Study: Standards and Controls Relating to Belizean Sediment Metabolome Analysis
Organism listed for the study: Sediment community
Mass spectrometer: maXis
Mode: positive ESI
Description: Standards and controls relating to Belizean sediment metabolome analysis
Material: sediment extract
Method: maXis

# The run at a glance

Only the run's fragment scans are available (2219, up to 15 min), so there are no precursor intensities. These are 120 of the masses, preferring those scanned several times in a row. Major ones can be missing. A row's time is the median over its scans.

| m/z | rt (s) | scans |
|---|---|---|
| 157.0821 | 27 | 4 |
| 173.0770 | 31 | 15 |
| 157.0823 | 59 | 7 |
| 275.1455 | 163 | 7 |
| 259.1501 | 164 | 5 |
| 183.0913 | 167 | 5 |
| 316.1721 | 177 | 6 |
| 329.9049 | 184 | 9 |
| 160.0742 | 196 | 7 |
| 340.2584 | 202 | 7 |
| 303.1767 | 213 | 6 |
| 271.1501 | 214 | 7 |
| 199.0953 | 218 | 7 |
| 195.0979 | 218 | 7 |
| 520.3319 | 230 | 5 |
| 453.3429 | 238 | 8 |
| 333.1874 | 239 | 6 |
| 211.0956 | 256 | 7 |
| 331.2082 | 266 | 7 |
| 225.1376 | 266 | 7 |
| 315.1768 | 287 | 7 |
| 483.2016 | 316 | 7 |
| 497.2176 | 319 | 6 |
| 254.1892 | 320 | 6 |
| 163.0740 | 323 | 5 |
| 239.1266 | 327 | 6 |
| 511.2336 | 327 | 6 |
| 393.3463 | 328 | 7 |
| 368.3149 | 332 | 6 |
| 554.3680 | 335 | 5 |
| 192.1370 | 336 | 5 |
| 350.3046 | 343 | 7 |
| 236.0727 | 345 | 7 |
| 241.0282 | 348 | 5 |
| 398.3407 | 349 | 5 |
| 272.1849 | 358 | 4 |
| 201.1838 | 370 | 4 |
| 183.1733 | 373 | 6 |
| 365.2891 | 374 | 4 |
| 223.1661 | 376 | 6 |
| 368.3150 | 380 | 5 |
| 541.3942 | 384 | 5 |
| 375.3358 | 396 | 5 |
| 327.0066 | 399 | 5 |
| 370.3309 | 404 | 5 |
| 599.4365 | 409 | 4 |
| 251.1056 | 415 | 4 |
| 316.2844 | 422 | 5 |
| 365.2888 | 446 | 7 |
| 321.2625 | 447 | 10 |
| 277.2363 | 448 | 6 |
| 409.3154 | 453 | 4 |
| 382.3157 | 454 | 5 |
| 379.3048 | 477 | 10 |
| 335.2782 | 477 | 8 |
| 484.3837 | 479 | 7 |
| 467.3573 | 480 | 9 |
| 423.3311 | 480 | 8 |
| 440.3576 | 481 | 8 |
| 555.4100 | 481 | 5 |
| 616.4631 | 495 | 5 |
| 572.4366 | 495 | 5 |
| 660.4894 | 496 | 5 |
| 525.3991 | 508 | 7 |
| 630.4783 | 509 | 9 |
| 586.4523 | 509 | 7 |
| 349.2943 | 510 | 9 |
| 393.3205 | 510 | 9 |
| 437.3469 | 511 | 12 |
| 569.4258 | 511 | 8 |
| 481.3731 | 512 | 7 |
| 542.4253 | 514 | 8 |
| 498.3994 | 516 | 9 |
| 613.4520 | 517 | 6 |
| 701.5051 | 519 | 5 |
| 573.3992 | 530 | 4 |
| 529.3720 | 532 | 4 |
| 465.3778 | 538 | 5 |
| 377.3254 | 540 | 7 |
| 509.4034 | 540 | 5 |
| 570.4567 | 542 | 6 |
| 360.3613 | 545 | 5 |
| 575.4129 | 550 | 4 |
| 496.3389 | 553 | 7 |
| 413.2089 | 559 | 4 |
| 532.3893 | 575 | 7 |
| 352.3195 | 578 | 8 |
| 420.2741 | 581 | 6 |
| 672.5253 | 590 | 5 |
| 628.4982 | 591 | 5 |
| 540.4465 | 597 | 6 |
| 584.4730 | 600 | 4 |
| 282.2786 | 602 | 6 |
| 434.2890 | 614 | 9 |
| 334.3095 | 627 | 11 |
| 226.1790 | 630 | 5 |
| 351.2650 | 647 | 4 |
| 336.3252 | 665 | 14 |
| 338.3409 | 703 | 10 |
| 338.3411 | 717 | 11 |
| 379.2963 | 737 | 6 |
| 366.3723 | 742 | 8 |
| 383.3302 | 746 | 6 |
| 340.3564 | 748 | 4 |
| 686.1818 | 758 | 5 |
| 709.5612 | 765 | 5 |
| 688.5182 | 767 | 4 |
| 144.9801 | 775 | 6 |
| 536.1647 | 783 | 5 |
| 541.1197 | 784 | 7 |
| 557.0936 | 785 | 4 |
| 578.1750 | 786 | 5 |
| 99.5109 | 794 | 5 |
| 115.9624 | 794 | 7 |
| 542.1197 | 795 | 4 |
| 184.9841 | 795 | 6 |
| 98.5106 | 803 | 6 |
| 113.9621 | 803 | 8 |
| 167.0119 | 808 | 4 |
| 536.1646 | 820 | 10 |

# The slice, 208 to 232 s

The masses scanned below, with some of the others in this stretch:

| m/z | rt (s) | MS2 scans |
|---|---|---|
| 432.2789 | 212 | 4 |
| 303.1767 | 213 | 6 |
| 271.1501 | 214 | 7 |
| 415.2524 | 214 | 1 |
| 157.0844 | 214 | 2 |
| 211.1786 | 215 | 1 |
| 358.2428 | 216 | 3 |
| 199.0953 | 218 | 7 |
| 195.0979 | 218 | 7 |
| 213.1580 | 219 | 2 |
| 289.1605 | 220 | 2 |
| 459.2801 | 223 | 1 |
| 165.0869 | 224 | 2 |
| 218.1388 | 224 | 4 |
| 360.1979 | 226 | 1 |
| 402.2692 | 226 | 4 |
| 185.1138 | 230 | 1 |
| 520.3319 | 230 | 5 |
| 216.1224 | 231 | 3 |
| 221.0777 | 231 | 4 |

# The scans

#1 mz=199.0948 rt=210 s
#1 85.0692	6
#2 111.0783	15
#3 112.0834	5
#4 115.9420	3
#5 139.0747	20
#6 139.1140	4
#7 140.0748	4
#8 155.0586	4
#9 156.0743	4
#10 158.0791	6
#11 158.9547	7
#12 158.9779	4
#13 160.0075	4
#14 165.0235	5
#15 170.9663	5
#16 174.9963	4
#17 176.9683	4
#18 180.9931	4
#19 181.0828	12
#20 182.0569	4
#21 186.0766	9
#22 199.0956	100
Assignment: Losses from the precursor: H2O to 181.0828. By mass alone: 139.0747 C8H11O2+.

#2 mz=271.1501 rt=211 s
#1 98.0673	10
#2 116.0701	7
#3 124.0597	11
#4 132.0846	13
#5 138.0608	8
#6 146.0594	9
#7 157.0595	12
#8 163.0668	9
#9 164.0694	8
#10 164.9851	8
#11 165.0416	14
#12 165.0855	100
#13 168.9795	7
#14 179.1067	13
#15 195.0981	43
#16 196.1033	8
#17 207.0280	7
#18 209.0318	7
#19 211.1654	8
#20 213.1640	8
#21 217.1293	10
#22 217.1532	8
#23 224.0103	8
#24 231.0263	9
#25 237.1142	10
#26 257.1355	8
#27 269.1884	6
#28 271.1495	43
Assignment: No annotation.

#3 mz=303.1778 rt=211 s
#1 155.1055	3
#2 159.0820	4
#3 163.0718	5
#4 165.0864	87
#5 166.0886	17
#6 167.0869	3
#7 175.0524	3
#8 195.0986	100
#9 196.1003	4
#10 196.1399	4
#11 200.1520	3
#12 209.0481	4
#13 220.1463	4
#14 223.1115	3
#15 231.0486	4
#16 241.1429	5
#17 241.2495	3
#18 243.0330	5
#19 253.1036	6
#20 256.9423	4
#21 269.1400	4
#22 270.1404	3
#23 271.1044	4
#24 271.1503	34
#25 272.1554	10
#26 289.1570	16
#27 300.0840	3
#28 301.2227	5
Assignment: The ion is C11H23N6O4+. (p = 0.90).
Peaks:
- 163.0718 C6H7N6+
- 195.0986 C9H13N3O2+•
- 271.1503 C10H19N6O3+ (CH4O lost)

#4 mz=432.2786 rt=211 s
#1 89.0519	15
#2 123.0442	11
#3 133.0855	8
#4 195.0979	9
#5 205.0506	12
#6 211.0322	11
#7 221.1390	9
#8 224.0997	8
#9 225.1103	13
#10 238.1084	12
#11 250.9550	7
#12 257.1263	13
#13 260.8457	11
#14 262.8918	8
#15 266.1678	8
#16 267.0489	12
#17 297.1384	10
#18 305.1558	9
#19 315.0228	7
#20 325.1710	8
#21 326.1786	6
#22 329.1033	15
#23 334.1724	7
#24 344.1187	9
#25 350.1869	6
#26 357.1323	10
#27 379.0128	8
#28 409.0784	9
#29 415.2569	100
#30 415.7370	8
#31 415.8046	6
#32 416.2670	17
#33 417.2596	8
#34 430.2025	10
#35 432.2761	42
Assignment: Ion formula probably C18H42NO10+. This scan alone may not settle the call.

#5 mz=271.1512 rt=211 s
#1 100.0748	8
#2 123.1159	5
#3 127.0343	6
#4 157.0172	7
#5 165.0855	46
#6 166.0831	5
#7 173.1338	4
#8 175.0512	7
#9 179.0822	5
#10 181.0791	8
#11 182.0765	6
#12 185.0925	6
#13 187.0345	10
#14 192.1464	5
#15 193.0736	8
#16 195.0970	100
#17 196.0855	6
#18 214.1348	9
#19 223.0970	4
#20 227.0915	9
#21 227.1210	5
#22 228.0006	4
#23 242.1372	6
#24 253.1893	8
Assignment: By mass alone: 123.1159 C9H15+, 100.0748 C5H10NO+.

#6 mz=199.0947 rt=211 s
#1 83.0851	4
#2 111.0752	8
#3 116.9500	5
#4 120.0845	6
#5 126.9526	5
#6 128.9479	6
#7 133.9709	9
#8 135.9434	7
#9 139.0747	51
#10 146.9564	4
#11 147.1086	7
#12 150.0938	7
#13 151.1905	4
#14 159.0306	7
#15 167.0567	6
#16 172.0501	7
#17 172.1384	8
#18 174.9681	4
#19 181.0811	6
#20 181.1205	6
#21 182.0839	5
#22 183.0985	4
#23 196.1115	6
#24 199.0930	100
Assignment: By mass alone: 139.0747 C8H11O2+, 83.0851 C6H11+.

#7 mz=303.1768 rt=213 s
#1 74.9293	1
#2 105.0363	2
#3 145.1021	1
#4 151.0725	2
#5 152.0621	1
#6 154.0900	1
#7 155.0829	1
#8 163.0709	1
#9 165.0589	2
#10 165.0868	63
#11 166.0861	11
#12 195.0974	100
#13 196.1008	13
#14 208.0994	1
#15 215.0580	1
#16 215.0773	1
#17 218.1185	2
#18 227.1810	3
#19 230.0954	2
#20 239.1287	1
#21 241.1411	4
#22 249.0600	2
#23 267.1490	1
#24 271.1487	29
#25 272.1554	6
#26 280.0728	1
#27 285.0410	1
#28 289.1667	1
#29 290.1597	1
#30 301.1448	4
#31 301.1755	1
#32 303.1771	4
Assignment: Ion formula probably C11H23N6O4+. This scan alone may not settle the call.

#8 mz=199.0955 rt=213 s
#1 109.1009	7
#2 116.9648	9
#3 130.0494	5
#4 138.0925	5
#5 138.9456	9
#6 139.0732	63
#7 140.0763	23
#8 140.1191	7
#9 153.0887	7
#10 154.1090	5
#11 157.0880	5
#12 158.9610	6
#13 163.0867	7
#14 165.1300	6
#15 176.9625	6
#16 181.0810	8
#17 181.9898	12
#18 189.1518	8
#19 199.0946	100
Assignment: The ion is C10H15O4+. This scan alone may not settle the call.

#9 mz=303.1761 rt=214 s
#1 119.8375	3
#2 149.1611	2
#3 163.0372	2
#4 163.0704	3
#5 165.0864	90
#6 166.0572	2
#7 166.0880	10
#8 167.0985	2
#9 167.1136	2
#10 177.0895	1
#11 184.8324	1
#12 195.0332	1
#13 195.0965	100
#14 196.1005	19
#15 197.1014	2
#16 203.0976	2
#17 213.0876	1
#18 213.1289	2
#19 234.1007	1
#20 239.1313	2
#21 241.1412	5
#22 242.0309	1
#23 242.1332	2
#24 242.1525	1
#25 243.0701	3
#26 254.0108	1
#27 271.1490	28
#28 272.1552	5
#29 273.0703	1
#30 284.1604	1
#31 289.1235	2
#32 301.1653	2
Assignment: Ion formula probably C11H23N6O4+. This scan alone may not settle the call.

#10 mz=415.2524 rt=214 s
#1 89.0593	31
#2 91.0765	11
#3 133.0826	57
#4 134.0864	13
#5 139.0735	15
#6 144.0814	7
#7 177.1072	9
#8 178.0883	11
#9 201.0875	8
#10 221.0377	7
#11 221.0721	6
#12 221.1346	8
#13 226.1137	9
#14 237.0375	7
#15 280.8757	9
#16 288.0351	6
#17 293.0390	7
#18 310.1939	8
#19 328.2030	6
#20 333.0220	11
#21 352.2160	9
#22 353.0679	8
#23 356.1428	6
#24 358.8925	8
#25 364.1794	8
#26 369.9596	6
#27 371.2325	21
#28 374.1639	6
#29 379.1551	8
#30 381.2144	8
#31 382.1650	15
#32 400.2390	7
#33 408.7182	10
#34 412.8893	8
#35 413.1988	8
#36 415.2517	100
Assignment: Ion formula probably C18H39O10+.

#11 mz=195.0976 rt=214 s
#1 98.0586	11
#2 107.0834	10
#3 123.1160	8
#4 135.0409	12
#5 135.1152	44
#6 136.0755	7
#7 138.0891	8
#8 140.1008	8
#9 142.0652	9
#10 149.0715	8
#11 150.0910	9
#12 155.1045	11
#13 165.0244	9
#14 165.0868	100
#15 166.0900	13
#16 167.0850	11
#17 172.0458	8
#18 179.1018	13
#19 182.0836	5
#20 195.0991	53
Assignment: Losses from the precursor: CH2O to 165.0868. By mass alone: 123.1160 C9H15+.

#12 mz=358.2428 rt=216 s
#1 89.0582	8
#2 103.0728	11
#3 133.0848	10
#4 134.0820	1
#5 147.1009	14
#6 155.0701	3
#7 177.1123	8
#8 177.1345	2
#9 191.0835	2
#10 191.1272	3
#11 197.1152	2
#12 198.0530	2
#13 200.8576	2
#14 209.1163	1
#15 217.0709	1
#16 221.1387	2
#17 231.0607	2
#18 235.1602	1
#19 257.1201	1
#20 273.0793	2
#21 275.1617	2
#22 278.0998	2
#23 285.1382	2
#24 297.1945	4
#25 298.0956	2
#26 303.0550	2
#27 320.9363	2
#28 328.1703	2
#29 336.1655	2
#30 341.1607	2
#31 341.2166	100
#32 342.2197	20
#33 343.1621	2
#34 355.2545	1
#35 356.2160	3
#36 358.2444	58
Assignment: By mass alone: 147.1009 C7H15O3+, 133.0848 C6H13O3+.

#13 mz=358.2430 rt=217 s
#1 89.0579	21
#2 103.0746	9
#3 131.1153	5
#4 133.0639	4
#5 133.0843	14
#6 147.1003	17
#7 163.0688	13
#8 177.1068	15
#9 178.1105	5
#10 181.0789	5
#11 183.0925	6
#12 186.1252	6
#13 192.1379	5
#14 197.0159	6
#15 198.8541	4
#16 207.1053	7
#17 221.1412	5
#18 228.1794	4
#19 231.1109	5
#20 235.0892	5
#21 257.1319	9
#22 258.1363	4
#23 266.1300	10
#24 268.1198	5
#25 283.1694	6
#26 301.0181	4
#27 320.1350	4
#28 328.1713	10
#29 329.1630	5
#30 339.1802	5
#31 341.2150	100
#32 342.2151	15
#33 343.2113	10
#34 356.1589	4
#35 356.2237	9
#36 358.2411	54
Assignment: C15H36NO8+; most likely C15H32O8 as [M+NH4]+. No structure assigned. (p = 0.92). Likely class: Organooxygen compounds. This scan alone may not settle the call.
Candidates for C15H32O8 [M+NH4]+, with the chance of each:
- 0.40 COCCOCCOCCOCCOCCOCCOCCO
- 0.22 OCCCOCCOCCOCCOCCOCCOCCO
- 0.03 CC(O)COCCOCCOCCOCCOCCOCCO
- 0.35 none of these
Peaks:
- 103.0746 C5H11O2+
- 133.0639 C9H9O+
- 133.0843 C6H13O3+
- 147.1003 C7H15O3+
- 192.1379 C12H18NO+
- 341.2150 C15H33O8+ (NH3 lost)
- 358.2411 C15H36NO8+ precursor

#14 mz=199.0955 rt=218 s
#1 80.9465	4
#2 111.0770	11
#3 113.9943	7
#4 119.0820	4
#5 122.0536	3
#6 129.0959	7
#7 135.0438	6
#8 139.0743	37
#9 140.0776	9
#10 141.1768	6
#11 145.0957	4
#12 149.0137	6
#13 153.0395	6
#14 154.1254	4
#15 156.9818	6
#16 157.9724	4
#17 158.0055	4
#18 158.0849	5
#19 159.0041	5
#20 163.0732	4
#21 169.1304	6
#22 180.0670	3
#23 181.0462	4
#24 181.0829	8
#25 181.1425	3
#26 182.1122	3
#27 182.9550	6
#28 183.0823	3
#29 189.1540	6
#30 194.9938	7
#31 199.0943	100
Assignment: Ion formula probably C10H15O4+.

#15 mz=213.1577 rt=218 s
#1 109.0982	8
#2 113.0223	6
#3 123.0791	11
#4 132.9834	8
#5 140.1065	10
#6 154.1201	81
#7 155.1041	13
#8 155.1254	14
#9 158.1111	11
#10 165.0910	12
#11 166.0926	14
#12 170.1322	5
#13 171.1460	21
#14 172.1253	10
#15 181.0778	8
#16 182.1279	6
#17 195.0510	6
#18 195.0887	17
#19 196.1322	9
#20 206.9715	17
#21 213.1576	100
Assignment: Losses from the precursor: C2H2O to 171.1460. By mass alone: 140.1065 C8H14NO+.

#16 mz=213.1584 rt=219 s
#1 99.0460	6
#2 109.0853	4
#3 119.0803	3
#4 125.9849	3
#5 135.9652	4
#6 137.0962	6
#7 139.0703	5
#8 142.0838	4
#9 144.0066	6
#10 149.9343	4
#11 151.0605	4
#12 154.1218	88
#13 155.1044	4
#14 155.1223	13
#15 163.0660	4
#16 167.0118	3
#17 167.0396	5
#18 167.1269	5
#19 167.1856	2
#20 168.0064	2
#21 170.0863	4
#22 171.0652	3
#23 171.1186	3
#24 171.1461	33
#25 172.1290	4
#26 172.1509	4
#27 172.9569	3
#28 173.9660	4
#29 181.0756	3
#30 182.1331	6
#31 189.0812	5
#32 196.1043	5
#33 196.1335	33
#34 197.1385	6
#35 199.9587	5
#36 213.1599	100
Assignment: Losses from the precursor: C2H2O to 171.1461. By mass alone: 154.1218 C9H16NO+.

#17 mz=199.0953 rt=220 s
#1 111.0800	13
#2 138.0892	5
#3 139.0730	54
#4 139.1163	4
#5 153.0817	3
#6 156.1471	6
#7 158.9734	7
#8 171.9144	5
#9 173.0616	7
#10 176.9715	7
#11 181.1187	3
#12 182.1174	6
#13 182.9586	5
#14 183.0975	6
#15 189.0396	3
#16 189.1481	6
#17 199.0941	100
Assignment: The ion is C10H15O4+. This scan alone may not settle the call.

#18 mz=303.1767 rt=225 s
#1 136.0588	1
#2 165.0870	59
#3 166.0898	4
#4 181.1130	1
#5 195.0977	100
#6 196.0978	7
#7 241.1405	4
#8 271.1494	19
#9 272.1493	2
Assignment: The ion is C11H23N6O4+.

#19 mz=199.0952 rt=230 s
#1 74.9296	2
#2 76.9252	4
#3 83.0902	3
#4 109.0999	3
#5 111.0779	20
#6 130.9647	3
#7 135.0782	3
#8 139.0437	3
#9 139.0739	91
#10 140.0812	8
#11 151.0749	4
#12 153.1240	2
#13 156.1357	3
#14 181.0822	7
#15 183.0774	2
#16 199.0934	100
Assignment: Losses from the precursor: C2H4O2 to 139.0739. Formula candidates: C10H15O4+ 0.65. The first would be C10H14O4 as [M+H]+. If C10H15O4+: assigned product ions: 151.0749 C9H11O2+, 139.0739 C8H11O2+.

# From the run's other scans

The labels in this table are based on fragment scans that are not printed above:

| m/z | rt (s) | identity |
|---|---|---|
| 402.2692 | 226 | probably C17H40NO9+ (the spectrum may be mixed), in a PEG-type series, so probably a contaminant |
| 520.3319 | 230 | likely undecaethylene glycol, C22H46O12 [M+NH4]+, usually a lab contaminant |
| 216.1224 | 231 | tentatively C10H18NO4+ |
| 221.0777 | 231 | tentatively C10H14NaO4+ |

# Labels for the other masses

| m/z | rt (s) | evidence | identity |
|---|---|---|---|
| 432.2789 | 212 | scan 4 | tentatively C18H42NO10+, in a PEG-type series, so probably a contaminant |
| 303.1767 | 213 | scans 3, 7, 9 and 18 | C11H23N6O4+ |
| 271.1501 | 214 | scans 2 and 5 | unassigned |
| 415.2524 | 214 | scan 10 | tentatively C18H39O10+, in a PEG-type series, so probably a contaminant |
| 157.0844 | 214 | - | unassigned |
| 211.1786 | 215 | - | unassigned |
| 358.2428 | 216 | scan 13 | probably C15H32O8 [M+NH4]+, in a PEG-type series, so probably a contaminant |
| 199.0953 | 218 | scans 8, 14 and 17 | probably C10H15O4+ |
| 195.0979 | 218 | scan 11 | unassigned |
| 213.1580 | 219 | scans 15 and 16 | unassigned |
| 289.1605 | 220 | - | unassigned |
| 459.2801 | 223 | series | likely an ethoxylated polymer, one of a series with steps of C2H4O |
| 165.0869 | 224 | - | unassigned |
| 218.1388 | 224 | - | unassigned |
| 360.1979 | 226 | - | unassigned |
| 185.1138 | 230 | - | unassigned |